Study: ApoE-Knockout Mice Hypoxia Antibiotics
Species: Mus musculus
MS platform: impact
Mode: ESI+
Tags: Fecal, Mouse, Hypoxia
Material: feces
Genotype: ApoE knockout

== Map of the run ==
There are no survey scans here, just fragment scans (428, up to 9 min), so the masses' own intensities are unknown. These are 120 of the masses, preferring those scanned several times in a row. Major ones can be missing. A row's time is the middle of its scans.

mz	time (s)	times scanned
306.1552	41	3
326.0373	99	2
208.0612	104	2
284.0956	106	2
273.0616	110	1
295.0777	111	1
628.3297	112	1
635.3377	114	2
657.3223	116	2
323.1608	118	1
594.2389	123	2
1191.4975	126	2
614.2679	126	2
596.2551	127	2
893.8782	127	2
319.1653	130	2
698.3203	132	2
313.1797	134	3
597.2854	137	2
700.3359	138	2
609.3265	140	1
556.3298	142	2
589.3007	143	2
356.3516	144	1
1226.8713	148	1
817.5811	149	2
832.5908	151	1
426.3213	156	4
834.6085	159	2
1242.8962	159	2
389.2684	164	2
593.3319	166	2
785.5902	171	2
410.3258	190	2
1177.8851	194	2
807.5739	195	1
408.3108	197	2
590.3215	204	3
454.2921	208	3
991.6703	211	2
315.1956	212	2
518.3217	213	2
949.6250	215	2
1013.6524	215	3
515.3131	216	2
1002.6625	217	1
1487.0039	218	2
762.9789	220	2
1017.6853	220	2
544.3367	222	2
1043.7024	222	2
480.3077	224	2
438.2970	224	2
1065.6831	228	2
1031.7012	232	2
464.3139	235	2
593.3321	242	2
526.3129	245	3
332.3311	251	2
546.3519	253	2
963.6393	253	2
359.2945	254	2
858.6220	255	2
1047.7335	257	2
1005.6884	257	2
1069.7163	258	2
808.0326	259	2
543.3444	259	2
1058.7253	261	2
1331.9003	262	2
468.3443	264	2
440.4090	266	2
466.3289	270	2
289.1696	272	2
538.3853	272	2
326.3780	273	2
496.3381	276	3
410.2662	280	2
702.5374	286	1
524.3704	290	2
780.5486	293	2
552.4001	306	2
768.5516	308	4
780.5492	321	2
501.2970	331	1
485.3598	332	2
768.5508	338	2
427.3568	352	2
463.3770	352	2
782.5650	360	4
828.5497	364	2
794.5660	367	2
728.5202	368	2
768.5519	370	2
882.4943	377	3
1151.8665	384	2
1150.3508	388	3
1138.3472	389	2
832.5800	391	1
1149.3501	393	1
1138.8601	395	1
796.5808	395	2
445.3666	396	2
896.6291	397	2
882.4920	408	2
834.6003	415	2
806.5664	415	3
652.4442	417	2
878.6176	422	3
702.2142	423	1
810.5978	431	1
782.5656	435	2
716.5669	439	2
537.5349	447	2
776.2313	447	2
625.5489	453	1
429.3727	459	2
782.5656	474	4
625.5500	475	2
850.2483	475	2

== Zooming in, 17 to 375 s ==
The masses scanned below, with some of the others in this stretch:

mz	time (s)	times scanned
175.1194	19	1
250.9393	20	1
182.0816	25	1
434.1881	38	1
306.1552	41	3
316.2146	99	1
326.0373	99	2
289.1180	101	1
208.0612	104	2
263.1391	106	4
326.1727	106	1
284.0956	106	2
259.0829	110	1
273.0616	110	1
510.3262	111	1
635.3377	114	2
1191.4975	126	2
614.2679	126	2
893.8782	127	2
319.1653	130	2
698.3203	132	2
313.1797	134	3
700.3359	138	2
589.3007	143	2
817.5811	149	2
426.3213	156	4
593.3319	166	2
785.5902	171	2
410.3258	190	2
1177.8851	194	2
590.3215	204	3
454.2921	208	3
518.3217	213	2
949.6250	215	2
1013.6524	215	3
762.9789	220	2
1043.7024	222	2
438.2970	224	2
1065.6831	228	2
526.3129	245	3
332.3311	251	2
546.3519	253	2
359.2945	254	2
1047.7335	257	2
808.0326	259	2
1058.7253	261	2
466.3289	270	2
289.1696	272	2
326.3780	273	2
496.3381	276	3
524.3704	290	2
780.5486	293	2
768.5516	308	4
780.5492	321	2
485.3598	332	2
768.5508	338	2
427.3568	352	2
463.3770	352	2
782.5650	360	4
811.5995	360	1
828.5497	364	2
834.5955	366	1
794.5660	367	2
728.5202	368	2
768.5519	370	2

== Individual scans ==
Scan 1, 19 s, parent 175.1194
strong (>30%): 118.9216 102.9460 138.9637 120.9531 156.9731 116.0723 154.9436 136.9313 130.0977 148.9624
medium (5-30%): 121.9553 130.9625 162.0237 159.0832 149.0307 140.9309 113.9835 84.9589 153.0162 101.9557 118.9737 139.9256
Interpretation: Tentative composition C6H15N4O2+. The call may need more than this one scan. Much of the strong signal is not assigned to this ion.

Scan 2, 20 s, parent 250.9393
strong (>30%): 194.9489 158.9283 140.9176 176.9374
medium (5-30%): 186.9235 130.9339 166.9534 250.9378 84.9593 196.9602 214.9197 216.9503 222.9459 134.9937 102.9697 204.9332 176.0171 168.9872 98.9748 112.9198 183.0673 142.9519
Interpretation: Reads as inorganic or metal-containing ion. Confidence 0.80.

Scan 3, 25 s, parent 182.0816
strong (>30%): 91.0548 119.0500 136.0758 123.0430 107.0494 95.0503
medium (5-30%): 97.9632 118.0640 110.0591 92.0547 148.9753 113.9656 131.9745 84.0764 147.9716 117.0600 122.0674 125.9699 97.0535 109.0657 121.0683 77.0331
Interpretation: [M+H]+ of C9H11NO3, probably Tyrosine, NC(Cc1ccc(O)cc1)C(=O)O. Confidence 0.83. Likely class: Carboxylic acids and derivatives. A better scan would help confirm this.
Assigned peaks: 136.0758 C8H10NO+ tyrosine immonium | 119.0500 C8H7O+ (CH5NO2 lost) | 109.0657 C7H9O+ (C2H3NO2 lost) | 107.0494 C7H7O+ hydroxybenzyl | 91.0548 C7H7+ benzyl/tropylium
Ranked candidates for C9H11NO3 [M+H]+: Tyrosine, NC(Cc1ccc(O)cc1)C(=O)O, p=0.83 | none of these, p=0.17

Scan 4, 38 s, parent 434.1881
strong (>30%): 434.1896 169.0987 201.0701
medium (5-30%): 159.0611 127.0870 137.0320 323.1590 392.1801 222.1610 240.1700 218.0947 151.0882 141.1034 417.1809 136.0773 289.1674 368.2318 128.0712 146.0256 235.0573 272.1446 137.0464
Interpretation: C17H32N5O4S2+; most likely C17H31N5O4S2 as [M+H]+. No structure assigned. A better scan would help confirm this. Confidence 0.79.
Assigned peaks: 434.1896 C17H32N5O4S2+ precursor | 289.1674 C15H21N4O2+ | 240.1700 C12H22N3O2+ (C5H10N2O2S2 lost) | 222.1610 C12H20N3O+ | 218.0947 C13H14O3+• | 141.1034 C7H13N2O+ | 128.0712 C6H10NO2+ | 127.0870 C6H11N2O+

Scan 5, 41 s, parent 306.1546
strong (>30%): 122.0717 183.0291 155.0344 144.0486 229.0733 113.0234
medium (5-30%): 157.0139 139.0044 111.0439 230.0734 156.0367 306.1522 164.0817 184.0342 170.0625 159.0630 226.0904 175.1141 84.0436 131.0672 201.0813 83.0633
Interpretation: Tentative composition C13H24NO7+. A better scan would help confirm this.

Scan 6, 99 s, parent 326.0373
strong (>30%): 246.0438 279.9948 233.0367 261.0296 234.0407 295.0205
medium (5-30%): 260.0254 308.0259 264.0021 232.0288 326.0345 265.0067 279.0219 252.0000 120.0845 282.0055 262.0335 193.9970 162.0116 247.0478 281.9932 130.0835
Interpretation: [M+H]+ of C11H11N5O3S2, probably Urothion, CSc1c(C(O)CO)sc2nc3nc(N)[nH]c(=O)c3nc12. Confidence 0.76.
Assigned peaks: 326.0345 C11H12N5O3S2+ precursor | 308.0259 C11H10N5O2S2+ (H2O lost) | 295.0205 C10H9N5O2S2+• | 279.9948 C9H6N5O2S2+ (C2H6O lost) | 252.0000 C8H6N5OS2+ (C3H6O2 lost) | 246.0438 C10H8N5OS+ (CH4O2S lost) | 233.0367 C9H7N5OS+• | 232.0288 C9H6N5OS+ (C2H6O2S lost) | 193.9970 C8H6N2S2+• | 162.0116 C7H4N3S+ (C4H8N2O3S lost)
Ranked candidates for C11H11N5O3S2 [M+H]+: Urothion, CSc1c(C(O)CO)sc2nc3nc(N)[nH]c(=O)c3nc12, p=0.76 | none of these, p=0.24

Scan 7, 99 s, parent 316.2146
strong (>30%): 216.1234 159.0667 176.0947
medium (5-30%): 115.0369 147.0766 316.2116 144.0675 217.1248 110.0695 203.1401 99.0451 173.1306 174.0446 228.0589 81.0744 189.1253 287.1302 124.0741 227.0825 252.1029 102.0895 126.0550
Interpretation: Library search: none. No formula scored well.

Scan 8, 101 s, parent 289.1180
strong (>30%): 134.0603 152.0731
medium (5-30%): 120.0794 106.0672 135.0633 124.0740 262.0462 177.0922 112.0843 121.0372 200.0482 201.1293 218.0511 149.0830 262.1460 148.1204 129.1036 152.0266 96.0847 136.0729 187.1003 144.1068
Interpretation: C15H17N2O4+; most likely C15H16N2O4 as [M+H]+. No structure assigned.

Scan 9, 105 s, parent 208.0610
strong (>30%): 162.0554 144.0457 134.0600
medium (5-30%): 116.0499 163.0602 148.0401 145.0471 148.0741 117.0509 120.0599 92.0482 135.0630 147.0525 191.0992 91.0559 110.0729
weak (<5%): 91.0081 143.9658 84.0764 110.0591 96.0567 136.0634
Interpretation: The ion is C10H10NO4+. A better scan would help confirm this. Confidence 0.98.
Assigned peaks: 162.0554 C9H8NO2+ (CH2O2 lost) | 148.0401 C8H6NO2+ (C2H4O2 lost) | 134.0600 C8H8NO+ (C2H2O3 lost) | 116.0499 C8H6N+ (C2H4O4 lost)
Ranked candidates for C10H9NO4 [M+H]+: JS-1, O=C(O)C1Cc2cc(O)c(O)cc2C=N1, p=0.07 | 2-methyl-5,6-dioxo-1,3-dihydroindole-2-carboxylic acid, CC1(C(=O)O)CC2=CC(=O)C(=O)C=C2N1, p=0.03 | none of these, p=0.90

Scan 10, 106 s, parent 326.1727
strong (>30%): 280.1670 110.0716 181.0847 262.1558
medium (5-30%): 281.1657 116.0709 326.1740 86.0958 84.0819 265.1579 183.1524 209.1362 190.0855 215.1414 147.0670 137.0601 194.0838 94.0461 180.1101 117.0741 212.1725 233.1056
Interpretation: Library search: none. No formula scored well. Precursor loses CH2O2 to 280.1670. Fragments with one fitting formula: 116.0709 C5H10NO2+, 86.0958 C5H12N+.

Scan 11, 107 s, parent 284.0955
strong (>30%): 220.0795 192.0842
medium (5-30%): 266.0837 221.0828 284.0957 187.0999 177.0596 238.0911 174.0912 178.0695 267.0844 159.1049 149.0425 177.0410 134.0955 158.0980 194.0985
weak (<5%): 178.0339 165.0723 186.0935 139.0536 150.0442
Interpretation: C13H18NO4S+; most likely C13H17NO4S as [M+H]+. No structure assigned. Confidence 0.89.
Assigned peaks: 284.0957 C13H18NO4S+ precursor | 266.0837 C13H16NO3S+ (H2O lost) | 238.0911 C12H16NO2S+ (CH2O2 lost) | 220.0795 C12H14NOS+ (CH2O2 + H2O lost) | 192.0842 C11H14NS+ (C2H4O4 lost) | 187.0999 C12H13NO+• | 178.0695 C10H12NS+ (C3H6O4 lost) | 174.0912 C11H12NO+ (C2H6O3S lost) | 149.0425 C9H9S+ (C4H9NO4 lost) | 139.0536 C11H7+

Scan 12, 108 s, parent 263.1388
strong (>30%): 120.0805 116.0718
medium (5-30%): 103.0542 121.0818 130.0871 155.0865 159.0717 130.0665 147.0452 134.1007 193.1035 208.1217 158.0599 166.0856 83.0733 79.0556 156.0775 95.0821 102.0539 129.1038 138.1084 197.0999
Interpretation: C14H19N2O3+; most likely C14H18N2O3 as [M+H]+. No structure assigned. Confidence 0.82. Likely class: Carboxylic acids and derivatives.
Assigned peaks: 166.0856 C9H12NO2+ (C5H7NO lost) | 158.0599 C10H8NO+ (C4H11NO2 lost) | 155.0865 C12H11+ (C2H8N2O3 lost) | 130.0871 C6H12NO2+ (C8H7NO lost) | 120.0805 C8H10N+ (C6H9NO3 lost) | 103.0542 C8H7+ (C6H12N2O3 lost)

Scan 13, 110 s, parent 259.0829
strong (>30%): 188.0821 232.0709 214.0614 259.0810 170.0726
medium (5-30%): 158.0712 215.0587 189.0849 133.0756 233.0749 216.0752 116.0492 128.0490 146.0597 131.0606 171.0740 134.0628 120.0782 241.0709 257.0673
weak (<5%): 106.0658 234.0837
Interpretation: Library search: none. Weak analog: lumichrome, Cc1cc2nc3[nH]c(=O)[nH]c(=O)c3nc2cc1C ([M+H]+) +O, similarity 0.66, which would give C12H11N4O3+. Tentative formulas, best first: C12H11N4O3+ 0.22. Precursor loses CH3NO to 214.0614. Fragments with one fitting formula: 158.0712 C9H8N3+, 133.0756 C8H9N2+, 131.0606 C8H7N2+, 128.0490 C9H6N+, 116.0492 C8H6N+.

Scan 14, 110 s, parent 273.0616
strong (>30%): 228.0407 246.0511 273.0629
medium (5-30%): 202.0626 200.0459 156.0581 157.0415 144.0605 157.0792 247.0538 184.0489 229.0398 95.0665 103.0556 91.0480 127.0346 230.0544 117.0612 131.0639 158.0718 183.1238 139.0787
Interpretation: Tentative composition C12H9N4O4+. Confidence 0.52.
Assigned peaks: 273.0629 C12H9N4O4+ precursor | 246.0511 C11H8N3O4+ (HCN lost) | 228.0407 C11H6N3O3+ (CH3NO lost) | 200.0459 C10H6N3O2+ (C2H3NO2 lost) | 158.0718 C9H8N3+ (C3HNO4 lost)
Ranked candidates for C12H8N4O4 [M+H]+: NC(=O)c1ncn2c(C(=O)O)cc(-c3ccco3)nc12, p=0.16 | N#Cc1cnn(-c2cc(C(=O)O)cc(C(=O)O)c2)c1N, p=0.08 | 7-methyl-2,4-dioxo-1H-benzo[g]pteridine-8-carboxylic acid, Cc1cc2nc3c(=O)[nH]c(=O)[nH]c3nc2cc1C(=O)O, p=0.05 | 10-methyl-2,4-dioxobenzo[g]pteridine-7-carboxylic acid, Cn1c2nc(=O)[nH]c(=O)c-2nc2cc(C(=O)O)ccc21, p=0.03 | none of these, p=0.68

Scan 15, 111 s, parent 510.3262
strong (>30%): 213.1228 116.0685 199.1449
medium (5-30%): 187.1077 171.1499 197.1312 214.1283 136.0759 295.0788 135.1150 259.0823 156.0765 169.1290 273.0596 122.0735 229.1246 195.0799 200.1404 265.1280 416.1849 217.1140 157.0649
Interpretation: Tentatively CC(C)C(N)C(=O)NC(C(=O)NC(C(=O)N1CCCC1C(=O)N1CCCC1C(=O)O)C(C)C)C(C)C or a related isomer (C25H43N5O6, [M+H]+). A better scan would help confirm this. Confidence 0.59.
Assigned peaks: 295.0788 C12H13N3O6+• | 259.0823 C12H11N4O3+ | 213.1228 C10H17N2O3+ | 200.1404 C9H18N3O2+ | 199.1449 C10H19N2O2+ | 195.0799 C14H11O+ | 187.1077 C8H15N2O3+ | 171.1499 C9H19N2O+ | 157.0649 C11H9O+ | 156.0765 C6H10N3O2+ | 136.0759 C8H10NO+ | 122.0735 C8H10O+•

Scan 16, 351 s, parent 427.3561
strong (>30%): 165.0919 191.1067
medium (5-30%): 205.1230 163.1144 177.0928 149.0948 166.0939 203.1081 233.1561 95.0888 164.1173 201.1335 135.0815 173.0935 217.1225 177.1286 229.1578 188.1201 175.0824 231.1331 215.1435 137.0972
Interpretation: Tentative composition C29H47O2+. Confidence 0.80.
Assigned peaks: 229.1578 C16H21O+ (C13H26O lost) | 217.1225 C14H17O2+ | 215.1435 C15H19O+ | 205.1230 C13H17O2+ | 191.1067 C12H15O2+ | 165.0919 C10H13O2+ | 135.0815 C9H11O+
Ranked candidates for C29H46O2 [M+H]+: CC(C)=CCCC(C)=CCCC(C)CCCC1(C)CCc2c(C)c(O)c(C)c(C)c2O1, p=0.11 | CC(=CCCC1(C)CCc2c(C)c(O)c(C)c(C)c2O1)CCC=C(C)CCCC(C)C (in silico), p=0.03 | none of these, p=0.86

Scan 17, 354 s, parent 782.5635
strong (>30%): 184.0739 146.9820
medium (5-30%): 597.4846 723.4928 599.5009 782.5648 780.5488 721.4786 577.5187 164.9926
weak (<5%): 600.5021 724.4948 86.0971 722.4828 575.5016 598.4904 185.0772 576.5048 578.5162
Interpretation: Tentative composition C44H81NO8P+. Confidence 0.70. Likely class: Glycerophospholipids.
Assigned peaks: 782.5648 C44H81NO8P+ precursor | 723.4928 C41H72O8P+ (C3H9N lost) | 599.5009 C39H67O4+ (C5H14NO4P lost) | 597.4846 C32H70O7P+ (C12H11NO lost) | 577.5187 C37H69O4+ | 184.0739 C5H15NO4P+

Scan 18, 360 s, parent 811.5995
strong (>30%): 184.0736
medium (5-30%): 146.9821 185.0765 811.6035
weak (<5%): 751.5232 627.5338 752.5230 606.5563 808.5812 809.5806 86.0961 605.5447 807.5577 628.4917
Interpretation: Likely the lipid PC 38:4 (C46H84NO8P, [M+H]+). What was isolated is the M+1 isotope of that ion. Confidence 0.72.

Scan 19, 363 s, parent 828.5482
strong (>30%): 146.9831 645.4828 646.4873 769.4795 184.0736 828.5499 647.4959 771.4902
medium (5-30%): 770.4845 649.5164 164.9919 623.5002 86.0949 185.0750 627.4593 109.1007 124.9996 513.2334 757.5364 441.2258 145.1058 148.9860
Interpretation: The ion is C46H80NNaO8P+. Confidence 0.98. Likely class: Glycerophospholipids.
Assigned peaks: 828.5499 C46H80NNaO8P+ precursor | 771.4902 C43H73NaO8P+ (C3H7N lost) | 769.4795 C43H71NaO8P+ (C3H9N lost) | 164.9919 C2H7NaO5P+ | 109.1007 C8H13+

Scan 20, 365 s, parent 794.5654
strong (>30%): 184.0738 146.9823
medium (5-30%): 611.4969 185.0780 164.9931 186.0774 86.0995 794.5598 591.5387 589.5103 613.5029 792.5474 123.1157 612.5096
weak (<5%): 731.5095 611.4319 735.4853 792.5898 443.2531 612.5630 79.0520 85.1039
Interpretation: C45H81NO8P+; most likely C45H80NO8P as [M+H]+. No structure assigned. Confidence 0.91. Likely class: Glycerophospholipids. A better scan would help confirm this.
Assigned peaks: 612.5096 C36H71NO4P+ (C9H10O4 lost) | 184.0738 C5H15NO4P+

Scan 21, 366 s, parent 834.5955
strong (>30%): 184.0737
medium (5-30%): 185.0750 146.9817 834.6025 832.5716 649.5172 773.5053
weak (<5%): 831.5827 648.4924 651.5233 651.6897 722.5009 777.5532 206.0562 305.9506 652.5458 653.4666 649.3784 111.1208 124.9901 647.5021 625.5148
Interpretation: A weak lead: PC 40:6, C48H84NO8P, [M+H]+. Confidence 0.59.
Assigned peaks: 834.6025 C48H85NO8P+ precursor | 184.0737 C5H15NO4P+

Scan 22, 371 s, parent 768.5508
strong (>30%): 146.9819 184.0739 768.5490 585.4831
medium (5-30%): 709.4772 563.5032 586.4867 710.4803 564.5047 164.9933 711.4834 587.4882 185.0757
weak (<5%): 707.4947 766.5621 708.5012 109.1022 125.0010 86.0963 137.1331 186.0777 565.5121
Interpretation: Tentative composition C43H79NO8P+. Confidence 0.52. Likely class: Glycerophospholipids.
Assigned peaks: 768.5490 C43H79NO8P+ precursor | 709.4772 C40H70O8P+ (C3H9N lost) | 563.5032 C36H67O4+ | 184.0739 C5H15NO4P+

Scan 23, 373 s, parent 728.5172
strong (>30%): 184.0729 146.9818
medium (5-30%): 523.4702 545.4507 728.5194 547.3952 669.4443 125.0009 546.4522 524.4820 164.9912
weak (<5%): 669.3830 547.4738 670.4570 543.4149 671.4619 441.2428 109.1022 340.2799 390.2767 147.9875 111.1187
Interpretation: Tentative composition C38H76NNaO8P+. Confidence 0.87. Likely class: Glycerophospholipids.
Assigned peaks: 728.5194 C38H76NNaO8P+ precursor | 669.4443 C35H67NaO8P+ (C3H9N lost) | 547.4738 C35H63O4+ | 146.9818 C2H5NaO4P+ | 125.0009 C2H6O4P+

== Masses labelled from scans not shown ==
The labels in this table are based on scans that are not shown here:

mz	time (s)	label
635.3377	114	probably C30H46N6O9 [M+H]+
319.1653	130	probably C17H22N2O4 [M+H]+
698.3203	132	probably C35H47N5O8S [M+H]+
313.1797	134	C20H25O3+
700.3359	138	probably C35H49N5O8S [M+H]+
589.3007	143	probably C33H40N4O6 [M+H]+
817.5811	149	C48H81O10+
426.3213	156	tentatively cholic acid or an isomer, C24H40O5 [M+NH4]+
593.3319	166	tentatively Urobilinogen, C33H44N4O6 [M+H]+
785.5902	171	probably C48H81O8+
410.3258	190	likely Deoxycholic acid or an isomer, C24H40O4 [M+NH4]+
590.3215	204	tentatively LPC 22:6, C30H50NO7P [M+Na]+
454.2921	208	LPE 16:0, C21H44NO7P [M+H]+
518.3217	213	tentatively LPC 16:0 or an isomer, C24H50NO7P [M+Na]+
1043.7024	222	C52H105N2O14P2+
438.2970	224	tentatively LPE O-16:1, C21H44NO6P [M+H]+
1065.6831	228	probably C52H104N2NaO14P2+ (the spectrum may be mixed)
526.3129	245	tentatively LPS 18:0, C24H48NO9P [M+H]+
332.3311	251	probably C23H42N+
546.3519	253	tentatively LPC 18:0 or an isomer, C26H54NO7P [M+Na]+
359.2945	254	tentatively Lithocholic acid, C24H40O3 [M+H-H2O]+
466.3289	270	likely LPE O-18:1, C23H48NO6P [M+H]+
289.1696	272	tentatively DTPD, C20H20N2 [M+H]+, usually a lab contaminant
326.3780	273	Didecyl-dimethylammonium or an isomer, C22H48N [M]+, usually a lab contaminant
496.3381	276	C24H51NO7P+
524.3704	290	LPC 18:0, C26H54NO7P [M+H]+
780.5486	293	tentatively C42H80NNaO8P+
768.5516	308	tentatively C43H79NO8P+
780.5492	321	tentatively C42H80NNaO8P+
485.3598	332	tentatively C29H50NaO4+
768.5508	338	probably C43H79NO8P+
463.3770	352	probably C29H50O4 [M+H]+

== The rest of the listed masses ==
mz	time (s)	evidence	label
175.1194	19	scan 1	tentatively C6H15N4O2+ (the spectrum may be mixed)
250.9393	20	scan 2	probably an inorganic or metal-containing ion
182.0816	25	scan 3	likely Tyrosine, C9H11NO3 [M+H]+
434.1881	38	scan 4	probably C17H31N5O4S2 [M+H]+
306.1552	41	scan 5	tentatively C13H24NO7+
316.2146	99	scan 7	no label
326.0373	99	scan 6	likely Urothion, C11H11N5O3S2 [M+H]+
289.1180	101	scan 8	probably C15H16N2O4 [M+H]+
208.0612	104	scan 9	probably C10H10NO4+
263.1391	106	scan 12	probably C14H18N2O3 [M+H]+
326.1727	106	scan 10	no label
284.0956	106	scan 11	probably C13H17NO4S [M+H]+
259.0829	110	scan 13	no label
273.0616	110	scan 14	tentatively C12H9N4O4+
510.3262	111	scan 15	tentatively CC(C)C(N)C(=O)NC(C(=O)NC(C(=O)N1CCCC1C(=O)N1CCCC1C(=O)O)C(C)C)C(C)C or an isomer, C25H43N5O6 [M+H]+
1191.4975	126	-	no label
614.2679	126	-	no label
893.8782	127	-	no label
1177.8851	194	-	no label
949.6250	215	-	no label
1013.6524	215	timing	probably [2M+Na]+ of the molecule that gives 518.3217 (tentatively LPC 16:0 or an isomer)
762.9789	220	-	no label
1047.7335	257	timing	probably [2M+H]+ of the molecule that gives 546.3519 (tentatively LPC 18:0 or an isomer)
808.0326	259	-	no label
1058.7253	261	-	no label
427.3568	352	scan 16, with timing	probably [M+H-2H2O]+ of the molecule that gives 463.3770 (C29H50O4)
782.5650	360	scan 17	tentatively C44H81NO8P+
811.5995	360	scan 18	perhaps an isotope peak of C46H85NO8P+
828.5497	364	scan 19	C46H80NNaO8P+
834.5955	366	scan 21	tentatively PC 40:6, C48H84NO8P [M+H]+
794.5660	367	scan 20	probably C45H80NO8P [M+H]+
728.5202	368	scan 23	tentatively C38H76NNaO8P+
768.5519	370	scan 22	tentatively C43H79NO8P+

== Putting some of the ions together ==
- At 213 s, 2 masses probably come from one molecule, tentatively LPC 16:0 or an isomer (C24H50NO7P): 518.3217 [M+Na]+ and 1013.6524 [2M+Na]+.
- At 253 s, 2 masses probably come from one molecule, tentatively LPC 18:0 or an isomer (C26H54NO7P): 546.3519 [M+Na]+ and 1047.7335 [2M+H]+.
- At 352 s, 2 masses probably come from one molecule, C29H50O4: 463.3770 [M+H]+ and 427.3568 [M+H-2H2O]+.